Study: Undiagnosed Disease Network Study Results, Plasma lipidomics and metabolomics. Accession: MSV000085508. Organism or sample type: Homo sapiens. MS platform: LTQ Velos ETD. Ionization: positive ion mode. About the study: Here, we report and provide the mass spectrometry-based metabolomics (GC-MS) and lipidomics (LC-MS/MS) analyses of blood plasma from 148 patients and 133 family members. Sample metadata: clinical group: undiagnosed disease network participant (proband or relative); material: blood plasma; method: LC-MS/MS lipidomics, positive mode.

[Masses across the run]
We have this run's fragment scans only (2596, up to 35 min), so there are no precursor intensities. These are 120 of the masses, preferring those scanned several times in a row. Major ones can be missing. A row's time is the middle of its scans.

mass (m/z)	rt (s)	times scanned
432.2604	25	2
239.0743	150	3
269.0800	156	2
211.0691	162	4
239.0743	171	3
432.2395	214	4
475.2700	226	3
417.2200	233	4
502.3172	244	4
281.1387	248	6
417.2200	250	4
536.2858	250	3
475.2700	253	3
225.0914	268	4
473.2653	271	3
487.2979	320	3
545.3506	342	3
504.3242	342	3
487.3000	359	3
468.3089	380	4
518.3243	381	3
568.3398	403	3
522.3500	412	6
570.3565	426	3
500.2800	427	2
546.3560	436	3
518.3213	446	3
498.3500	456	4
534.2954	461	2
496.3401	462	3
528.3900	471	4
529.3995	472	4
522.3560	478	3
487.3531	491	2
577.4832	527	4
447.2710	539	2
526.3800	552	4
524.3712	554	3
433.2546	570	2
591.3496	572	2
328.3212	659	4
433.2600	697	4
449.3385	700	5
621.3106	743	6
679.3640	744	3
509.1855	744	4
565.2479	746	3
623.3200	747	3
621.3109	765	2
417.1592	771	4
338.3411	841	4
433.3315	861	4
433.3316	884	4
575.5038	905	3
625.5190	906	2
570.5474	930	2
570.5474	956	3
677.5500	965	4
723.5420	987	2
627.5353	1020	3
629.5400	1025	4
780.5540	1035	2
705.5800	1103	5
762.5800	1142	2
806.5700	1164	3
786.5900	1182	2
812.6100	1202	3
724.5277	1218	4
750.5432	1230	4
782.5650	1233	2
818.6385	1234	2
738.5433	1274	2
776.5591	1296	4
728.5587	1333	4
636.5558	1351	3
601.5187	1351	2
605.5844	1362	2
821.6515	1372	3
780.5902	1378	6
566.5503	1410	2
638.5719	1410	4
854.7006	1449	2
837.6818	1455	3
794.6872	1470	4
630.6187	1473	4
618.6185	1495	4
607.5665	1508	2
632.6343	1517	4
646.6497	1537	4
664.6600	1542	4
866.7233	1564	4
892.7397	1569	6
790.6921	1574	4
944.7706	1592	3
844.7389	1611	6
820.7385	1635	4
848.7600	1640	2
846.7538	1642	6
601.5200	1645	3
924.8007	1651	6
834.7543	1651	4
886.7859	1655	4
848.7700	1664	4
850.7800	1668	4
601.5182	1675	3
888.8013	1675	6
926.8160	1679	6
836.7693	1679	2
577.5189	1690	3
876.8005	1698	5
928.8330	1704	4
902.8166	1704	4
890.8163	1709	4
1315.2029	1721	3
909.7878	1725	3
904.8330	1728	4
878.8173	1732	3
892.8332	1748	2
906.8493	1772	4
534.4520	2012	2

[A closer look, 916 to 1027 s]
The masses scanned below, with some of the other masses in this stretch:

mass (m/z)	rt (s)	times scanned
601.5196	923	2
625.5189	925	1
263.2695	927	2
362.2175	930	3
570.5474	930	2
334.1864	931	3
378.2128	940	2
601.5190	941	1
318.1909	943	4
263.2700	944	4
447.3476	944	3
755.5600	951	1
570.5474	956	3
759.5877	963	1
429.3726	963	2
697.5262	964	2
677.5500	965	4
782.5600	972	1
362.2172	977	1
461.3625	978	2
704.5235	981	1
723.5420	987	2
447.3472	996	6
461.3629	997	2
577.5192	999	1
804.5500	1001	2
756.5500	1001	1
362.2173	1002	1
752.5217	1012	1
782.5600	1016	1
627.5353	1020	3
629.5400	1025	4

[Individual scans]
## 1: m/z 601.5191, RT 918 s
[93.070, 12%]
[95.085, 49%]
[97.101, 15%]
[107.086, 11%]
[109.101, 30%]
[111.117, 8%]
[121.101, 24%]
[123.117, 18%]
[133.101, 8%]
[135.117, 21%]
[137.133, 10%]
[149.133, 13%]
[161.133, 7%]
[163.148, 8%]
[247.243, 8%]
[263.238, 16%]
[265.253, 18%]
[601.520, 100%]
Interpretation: Likely formula C39H70O5 ([M+H-H2O]+, ion C39H69O4+).
Peak formulas, by exact mass:
  601.520 C39H69O4+ precursor
  265.253 C18H33O+
  263.238 C18H31O+
  247.243 C18H31+
  163.148 C12H19+
  161.133 C12H17+
  149.133 C11H17+
  137.133 C10H17+
  135.117 C10H15+
  133.101 C10H13+
  123.117 C9H15+
  121.101 C9H13+
  111.117 C8H15+
  109.101 C8H13+
  107.086 C8H11+
  97.101 C7H13+
  95.085 C7H11+
  93.070 C7H9+

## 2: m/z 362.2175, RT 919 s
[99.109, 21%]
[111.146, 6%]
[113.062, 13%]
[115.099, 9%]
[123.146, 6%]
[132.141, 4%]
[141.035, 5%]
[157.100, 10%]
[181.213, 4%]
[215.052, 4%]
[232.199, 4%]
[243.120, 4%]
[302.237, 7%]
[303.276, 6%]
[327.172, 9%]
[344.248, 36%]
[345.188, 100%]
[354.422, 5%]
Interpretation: Ion formula C17H32NO7+; adduct and structure open. A better scan would help confirm this.

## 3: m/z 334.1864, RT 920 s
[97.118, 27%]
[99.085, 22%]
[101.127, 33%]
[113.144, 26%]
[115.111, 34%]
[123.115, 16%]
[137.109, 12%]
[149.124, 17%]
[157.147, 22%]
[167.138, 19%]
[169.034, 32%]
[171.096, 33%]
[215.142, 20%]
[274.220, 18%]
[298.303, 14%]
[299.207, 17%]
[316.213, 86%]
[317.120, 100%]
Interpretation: Ion formula probably C15H28NO7+. A better scan would help confirm this.

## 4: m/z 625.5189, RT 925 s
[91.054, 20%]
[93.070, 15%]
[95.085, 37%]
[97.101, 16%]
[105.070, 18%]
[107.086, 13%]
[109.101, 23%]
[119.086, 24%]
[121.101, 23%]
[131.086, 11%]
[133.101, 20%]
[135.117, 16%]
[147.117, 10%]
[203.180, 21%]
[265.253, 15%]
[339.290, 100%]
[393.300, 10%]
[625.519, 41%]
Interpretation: Likely formula C41H70O5 ([M+H-H2O]+, ion C41H69O4+). Class: Glycerolipids.
Peak formulas, by exact mass:
  625.519 C41H69O4+ precursor
  393.300 C24H41O4+
  339.290 C21H39O3+
  265.253 C18H33O+
  203.180 C15H23+
  147.117 C11H15+
  135.117 C10H15+
  133.101 C10H13+
  131.086 C10H11+
  121.101 C9H13+
  119.086 C9H11+
  109.101 C8H13+
  107.086 C8H11+
  105.070 C8H9+
  97.101 C7H13+
  95.085 C7H11+
  93.070 C7H9+
  91.054 C7H7+

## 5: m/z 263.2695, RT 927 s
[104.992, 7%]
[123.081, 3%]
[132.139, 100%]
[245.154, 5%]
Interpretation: Ion formula probably C14H35N2O2+.
Peak formulas, by exact mass:
  132.139 C7H18NO+ (loss of C7H17NO)

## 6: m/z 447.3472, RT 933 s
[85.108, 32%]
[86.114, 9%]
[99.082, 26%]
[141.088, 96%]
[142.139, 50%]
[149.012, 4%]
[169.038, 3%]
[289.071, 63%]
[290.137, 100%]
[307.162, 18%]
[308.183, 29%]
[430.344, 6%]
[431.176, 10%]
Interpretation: Ion formula C28H47O4+; adduct and structure open. A better scan would help confirm this. Much of the strong signal is not assigned to this ion.

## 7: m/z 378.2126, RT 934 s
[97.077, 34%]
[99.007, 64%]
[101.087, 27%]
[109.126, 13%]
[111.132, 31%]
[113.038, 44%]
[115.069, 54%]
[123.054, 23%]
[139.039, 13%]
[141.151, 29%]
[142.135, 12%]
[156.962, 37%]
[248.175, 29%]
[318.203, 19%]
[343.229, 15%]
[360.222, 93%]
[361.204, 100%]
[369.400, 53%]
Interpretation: By mass alone: 139.039 C7H7O3+, 113.038 C9H5+, 99.007 C4H3O3+.

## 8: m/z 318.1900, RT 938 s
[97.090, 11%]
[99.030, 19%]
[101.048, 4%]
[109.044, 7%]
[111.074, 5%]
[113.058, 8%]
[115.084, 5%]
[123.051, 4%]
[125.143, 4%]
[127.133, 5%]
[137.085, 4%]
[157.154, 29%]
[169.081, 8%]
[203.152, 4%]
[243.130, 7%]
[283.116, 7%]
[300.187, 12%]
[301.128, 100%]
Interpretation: Ion formula probably C15H28NO6+. A better scan would help confirm this. Much of the strong signal is not assigned to this ion.

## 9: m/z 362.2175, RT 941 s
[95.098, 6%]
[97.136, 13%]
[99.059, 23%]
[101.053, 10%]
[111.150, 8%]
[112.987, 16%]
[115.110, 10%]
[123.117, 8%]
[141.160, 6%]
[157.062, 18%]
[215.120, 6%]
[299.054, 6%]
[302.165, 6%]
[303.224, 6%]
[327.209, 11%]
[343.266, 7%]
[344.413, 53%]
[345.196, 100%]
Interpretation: Ion formula C17H32NO7+; adduct and structure open. A better scan would help confirm this.

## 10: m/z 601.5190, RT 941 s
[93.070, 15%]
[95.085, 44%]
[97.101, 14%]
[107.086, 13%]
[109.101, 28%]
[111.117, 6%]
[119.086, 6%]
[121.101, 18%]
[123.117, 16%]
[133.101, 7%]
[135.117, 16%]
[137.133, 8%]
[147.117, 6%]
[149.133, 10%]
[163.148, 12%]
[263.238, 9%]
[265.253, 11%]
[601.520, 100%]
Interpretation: Likely formula C39H70O5 ([M+H-H2O]+, ion C39H69O4+).
Peak formulas, by exact mass:
  601.520 C39H69O4+ precursor
  265.253 C18H33O+
  263.238 C18H31O+
  163.148 C12H19+
  149.133 C11H17+
  147.117 C11H15+
  137.133 C10H17+
  135.117 C10H15+
  133.101 C10H13+
  123.117 C9H15+
  121.101 C9H13+
  119.086 C9H11+
  111.117 C8H15+
  109.101 C8H13+
  107.086 C8H11+
  97.101 C7H13+
  95.085 C7H11+
  93.070 C7H9+

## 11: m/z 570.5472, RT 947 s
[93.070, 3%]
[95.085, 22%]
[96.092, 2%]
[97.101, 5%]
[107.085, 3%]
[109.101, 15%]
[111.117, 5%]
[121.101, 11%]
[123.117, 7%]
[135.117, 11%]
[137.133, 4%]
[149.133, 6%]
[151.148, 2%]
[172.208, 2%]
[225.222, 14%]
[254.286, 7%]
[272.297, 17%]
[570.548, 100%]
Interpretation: By mass alone: 151.148 C11H19+, 149.133 C11H17+, 137.133 C10H17+, 135.117 C10H15+, 123.117 C9H15+, 121.101 C9H13+, 111.117 C8H15+, 109.101 C8H13+, 107.085 C8H11+, 97.101 C7H13+, 95.085 C7H11+, 93.070 C7H9+.

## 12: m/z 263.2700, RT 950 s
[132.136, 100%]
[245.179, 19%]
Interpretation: Ion formula probably C14H35N2O2+. A better scan would help confirm this. Much of the strong signal is not assigned to this ion.

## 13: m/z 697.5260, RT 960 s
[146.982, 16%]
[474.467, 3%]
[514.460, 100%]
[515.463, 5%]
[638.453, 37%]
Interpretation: [M+Na]+ of SM 32:1;O2, C37H75N2O6P.
Peak formulas, by exact mass:
  638.453 C34H66NNaO6P+ (loss of C3H9N)
  146.982 C2H5NaO4P+

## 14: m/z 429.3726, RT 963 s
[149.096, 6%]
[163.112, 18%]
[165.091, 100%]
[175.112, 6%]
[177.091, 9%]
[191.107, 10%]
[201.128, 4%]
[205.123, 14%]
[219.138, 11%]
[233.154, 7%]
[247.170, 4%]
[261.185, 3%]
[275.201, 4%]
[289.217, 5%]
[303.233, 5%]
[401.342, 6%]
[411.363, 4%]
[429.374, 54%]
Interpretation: Ion formula C29H49O2+; adduct and structure open.
Peak formulas, by exact mass:
  429.374 C29H49O2+ precursor
  401.342 C27H45O2+ (loss of C2H4)
  303.233 C20H31O2+ (loss of C9H18)
  289.217 C19H29O2+ (loss of C10H20)
  275.201 C18H27O2+ (loss of C11H22)
  247.170 C16H23O2+ (loss of C13H26)
  233.154 C15H21O2+ (loss of C14H28)
  219.138 C14H19O2+
  205.123 C13H17O2+
  191.107 C12H15O2+
  177.091 C11H13O2+
  175.112 C12H15O+
  165.091 C10H13O2+
  163.112 C11H15O+
  149.096 C10H13O+

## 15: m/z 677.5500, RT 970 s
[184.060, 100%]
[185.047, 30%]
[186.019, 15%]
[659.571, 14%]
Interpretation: Ion formula probably C37H76N2O6P+. The selected precursor is its M+2 isotope peak.

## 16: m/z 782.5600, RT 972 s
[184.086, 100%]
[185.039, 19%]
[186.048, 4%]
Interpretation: Ion formula probably C44H79NO8P+. The selected precursor is its M+2 isotope peak.

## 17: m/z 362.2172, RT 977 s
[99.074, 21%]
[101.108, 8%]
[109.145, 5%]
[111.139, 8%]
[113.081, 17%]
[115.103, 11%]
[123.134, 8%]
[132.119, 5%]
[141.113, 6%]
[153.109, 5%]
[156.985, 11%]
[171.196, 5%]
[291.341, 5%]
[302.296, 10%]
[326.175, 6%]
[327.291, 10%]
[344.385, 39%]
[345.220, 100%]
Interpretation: Ion formula C17H32NO7+; adduct and structure open. A better scan would help confirm this.

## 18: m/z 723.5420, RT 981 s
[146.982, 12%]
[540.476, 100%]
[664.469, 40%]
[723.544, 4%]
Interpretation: Tentatively the lipid SM 34:2;O2 (C39H77N2O6P, [M+Na]+).
Peak formulas, by exact mass:
  723.544 C39H77N2NaO6P+ precursor
  664.469 C36H68NNaO6P+ (loss of C3H9N)
  146.982 C2H5NaO4P+

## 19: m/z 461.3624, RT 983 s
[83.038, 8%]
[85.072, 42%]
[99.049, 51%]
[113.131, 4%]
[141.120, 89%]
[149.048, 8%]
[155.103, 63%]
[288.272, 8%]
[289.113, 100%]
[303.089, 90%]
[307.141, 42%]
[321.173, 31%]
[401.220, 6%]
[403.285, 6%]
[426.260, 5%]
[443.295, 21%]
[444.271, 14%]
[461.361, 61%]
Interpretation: Ion formula C29H49O4+; adduct and structure open. A better scan would help confirm this. Much of the strong signal is not assigned to this ion.

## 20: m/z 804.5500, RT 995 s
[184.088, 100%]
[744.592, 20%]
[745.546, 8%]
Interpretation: Ion formula probably C46H79NO8P+. A better scan would help confirm this.
Peak formulas, by exact mass:
  184.088 C13H12O+•

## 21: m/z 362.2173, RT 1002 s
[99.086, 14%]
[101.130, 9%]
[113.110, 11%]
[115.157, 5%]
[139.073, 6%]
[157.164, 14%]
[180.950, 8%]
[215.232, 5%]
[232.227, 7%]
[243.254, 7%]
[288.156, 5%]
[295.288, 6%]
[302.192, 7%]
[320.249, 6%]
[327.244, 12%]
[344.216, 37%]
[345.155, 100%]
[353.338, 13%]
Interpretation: Ion formula C17H32NO7+; adduct and structure open. A better scan would help confirm this.

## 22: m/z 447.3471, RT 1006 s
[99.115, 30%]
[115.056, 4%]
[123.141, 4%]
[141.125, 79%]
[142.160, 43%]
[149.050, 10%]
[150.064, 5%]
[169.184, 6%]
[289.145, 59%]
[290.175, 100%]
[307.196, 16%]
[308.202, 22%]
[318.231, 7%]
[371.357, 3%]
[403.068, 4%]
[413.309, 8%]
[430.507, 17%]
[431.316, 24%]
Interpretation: Ion formula probably C28H47O4+. A better scan would help confirm this. Much of the strong signal is not assigned to this ion.

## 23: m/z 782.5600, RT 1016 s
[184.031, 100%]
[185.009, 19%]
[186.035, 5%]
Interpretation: Likely the lipid PC 36:5 (C44H78NO8P, [M+H]+). The selected precursor is its M+2 isotope peak.

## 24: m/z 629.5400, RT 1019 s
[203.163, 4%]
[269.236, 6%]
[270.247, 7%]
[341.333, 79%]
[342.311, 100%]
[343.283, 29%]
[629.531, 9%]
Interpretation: Ion formula probably C41H71O4+. The selected precursor is its M+2 isotope peak.

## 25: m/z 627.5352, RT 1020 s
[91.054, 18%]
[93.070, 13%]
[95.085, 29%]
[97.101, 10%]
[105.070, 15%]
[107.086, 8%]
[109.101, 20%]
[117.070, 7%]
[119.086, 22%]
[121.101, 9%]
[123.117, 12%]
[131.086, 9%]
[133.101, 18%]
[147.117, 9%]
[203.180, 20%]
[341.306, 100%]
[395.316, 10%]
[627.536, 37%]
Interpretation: Ion formula probably C41H71O4+.
Peak formulas, by exact mass:
  627.536 C41H71O4+ precursor
  395.316 C24H43O4+
  341.306 C21H41O3+
  203.180 C15H23+
  147.117 C11H15+
  133.101 C10H13+
  131.086 C10H11+
  123.117 C9H15+
  121.101 C9H13+
  119.086 C9H11+
  117.070 C9H9+
  109.101 C8H13+
  107.086 C8H11+
  105.070 C8H9+
  97.101 C7H13+
  95.085 C7H11+
  93.070 C7H9+
  91.054 C7H7+

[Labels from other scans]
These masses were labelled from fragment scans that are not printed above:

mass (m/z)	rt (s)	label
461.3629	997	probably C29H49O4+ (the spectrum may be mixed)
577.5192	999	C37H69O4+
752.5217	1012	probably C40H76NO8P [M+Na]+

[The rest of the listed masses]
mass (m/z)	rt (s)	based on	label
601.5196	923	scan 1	probably C39H70O5 [M+H-H2O]+
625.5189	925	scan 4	probably C41H70O5 [M+H-H2O]+
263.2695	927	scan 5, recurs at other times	tentatively C14H35N2O2+ (perhaps background, or a peak's tail)
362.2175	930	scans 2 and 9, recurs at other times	probably C17H32NO7+ (perhaps background, or a peak's tail)
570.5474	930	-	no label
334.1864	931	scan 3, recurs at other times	tentatively C15H28NO7+ (perhaps background, or a peak's tail)
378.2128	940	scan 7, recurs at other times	no label (perhaps background, or a peak's tail)
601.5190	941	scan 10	probably C39H70O5 [M+H-H2O]+
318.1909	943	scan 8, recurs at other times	tentatively C15H28NO6+ (the spectrum may be mixed) (perhaps background, or a peak's tail)
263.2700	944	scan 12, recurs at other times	tentatively C14H35N2O2+ (the spectrum may be mixed) (perhaps background, or a peak's tail)
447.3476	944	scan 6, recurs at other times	probably C28H47O4+ (the spectrum may be mixed) (perhaps background, or a peak's tail)
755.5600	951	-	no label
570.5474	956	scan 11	no label
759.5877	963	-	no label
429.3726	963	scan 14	C29H49O2+
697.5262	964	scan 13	SM 32:1;O2, C37H75N2O6P [M+Na]+
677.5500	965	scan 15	perhaps an isotope peak of C37H76N2O6P+
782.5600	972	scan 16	perhaps an isotope peak of C44H79NO8P+
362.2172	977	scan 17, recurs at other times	probably C17H32NO7+ (perhaps background, or a peak's tail)
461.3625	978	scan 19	probably C29H49O4+ (the spectrum may be mixed)
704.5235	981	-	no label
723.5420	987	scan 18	tentatively SM 34:2;O2, C39H77N2O6P [M+Na]+
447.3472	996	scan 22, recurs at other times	tentatively C28H47O4+ (the spectrum may be mixed) (perhaps background, or a peak's tail)
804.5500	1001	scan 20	tentatively C46H79NO8P+
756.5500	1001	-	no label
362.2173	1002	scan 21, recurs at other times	probably C17H32NO7+ (perhaps background, or a peak's tail)
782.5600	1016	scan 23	perhaps an isotope peak of C44H79NO8P+
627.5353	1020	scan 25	tentatively C41H71O4+
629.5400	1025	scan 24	perhaps an isotope peak of C41H71O4+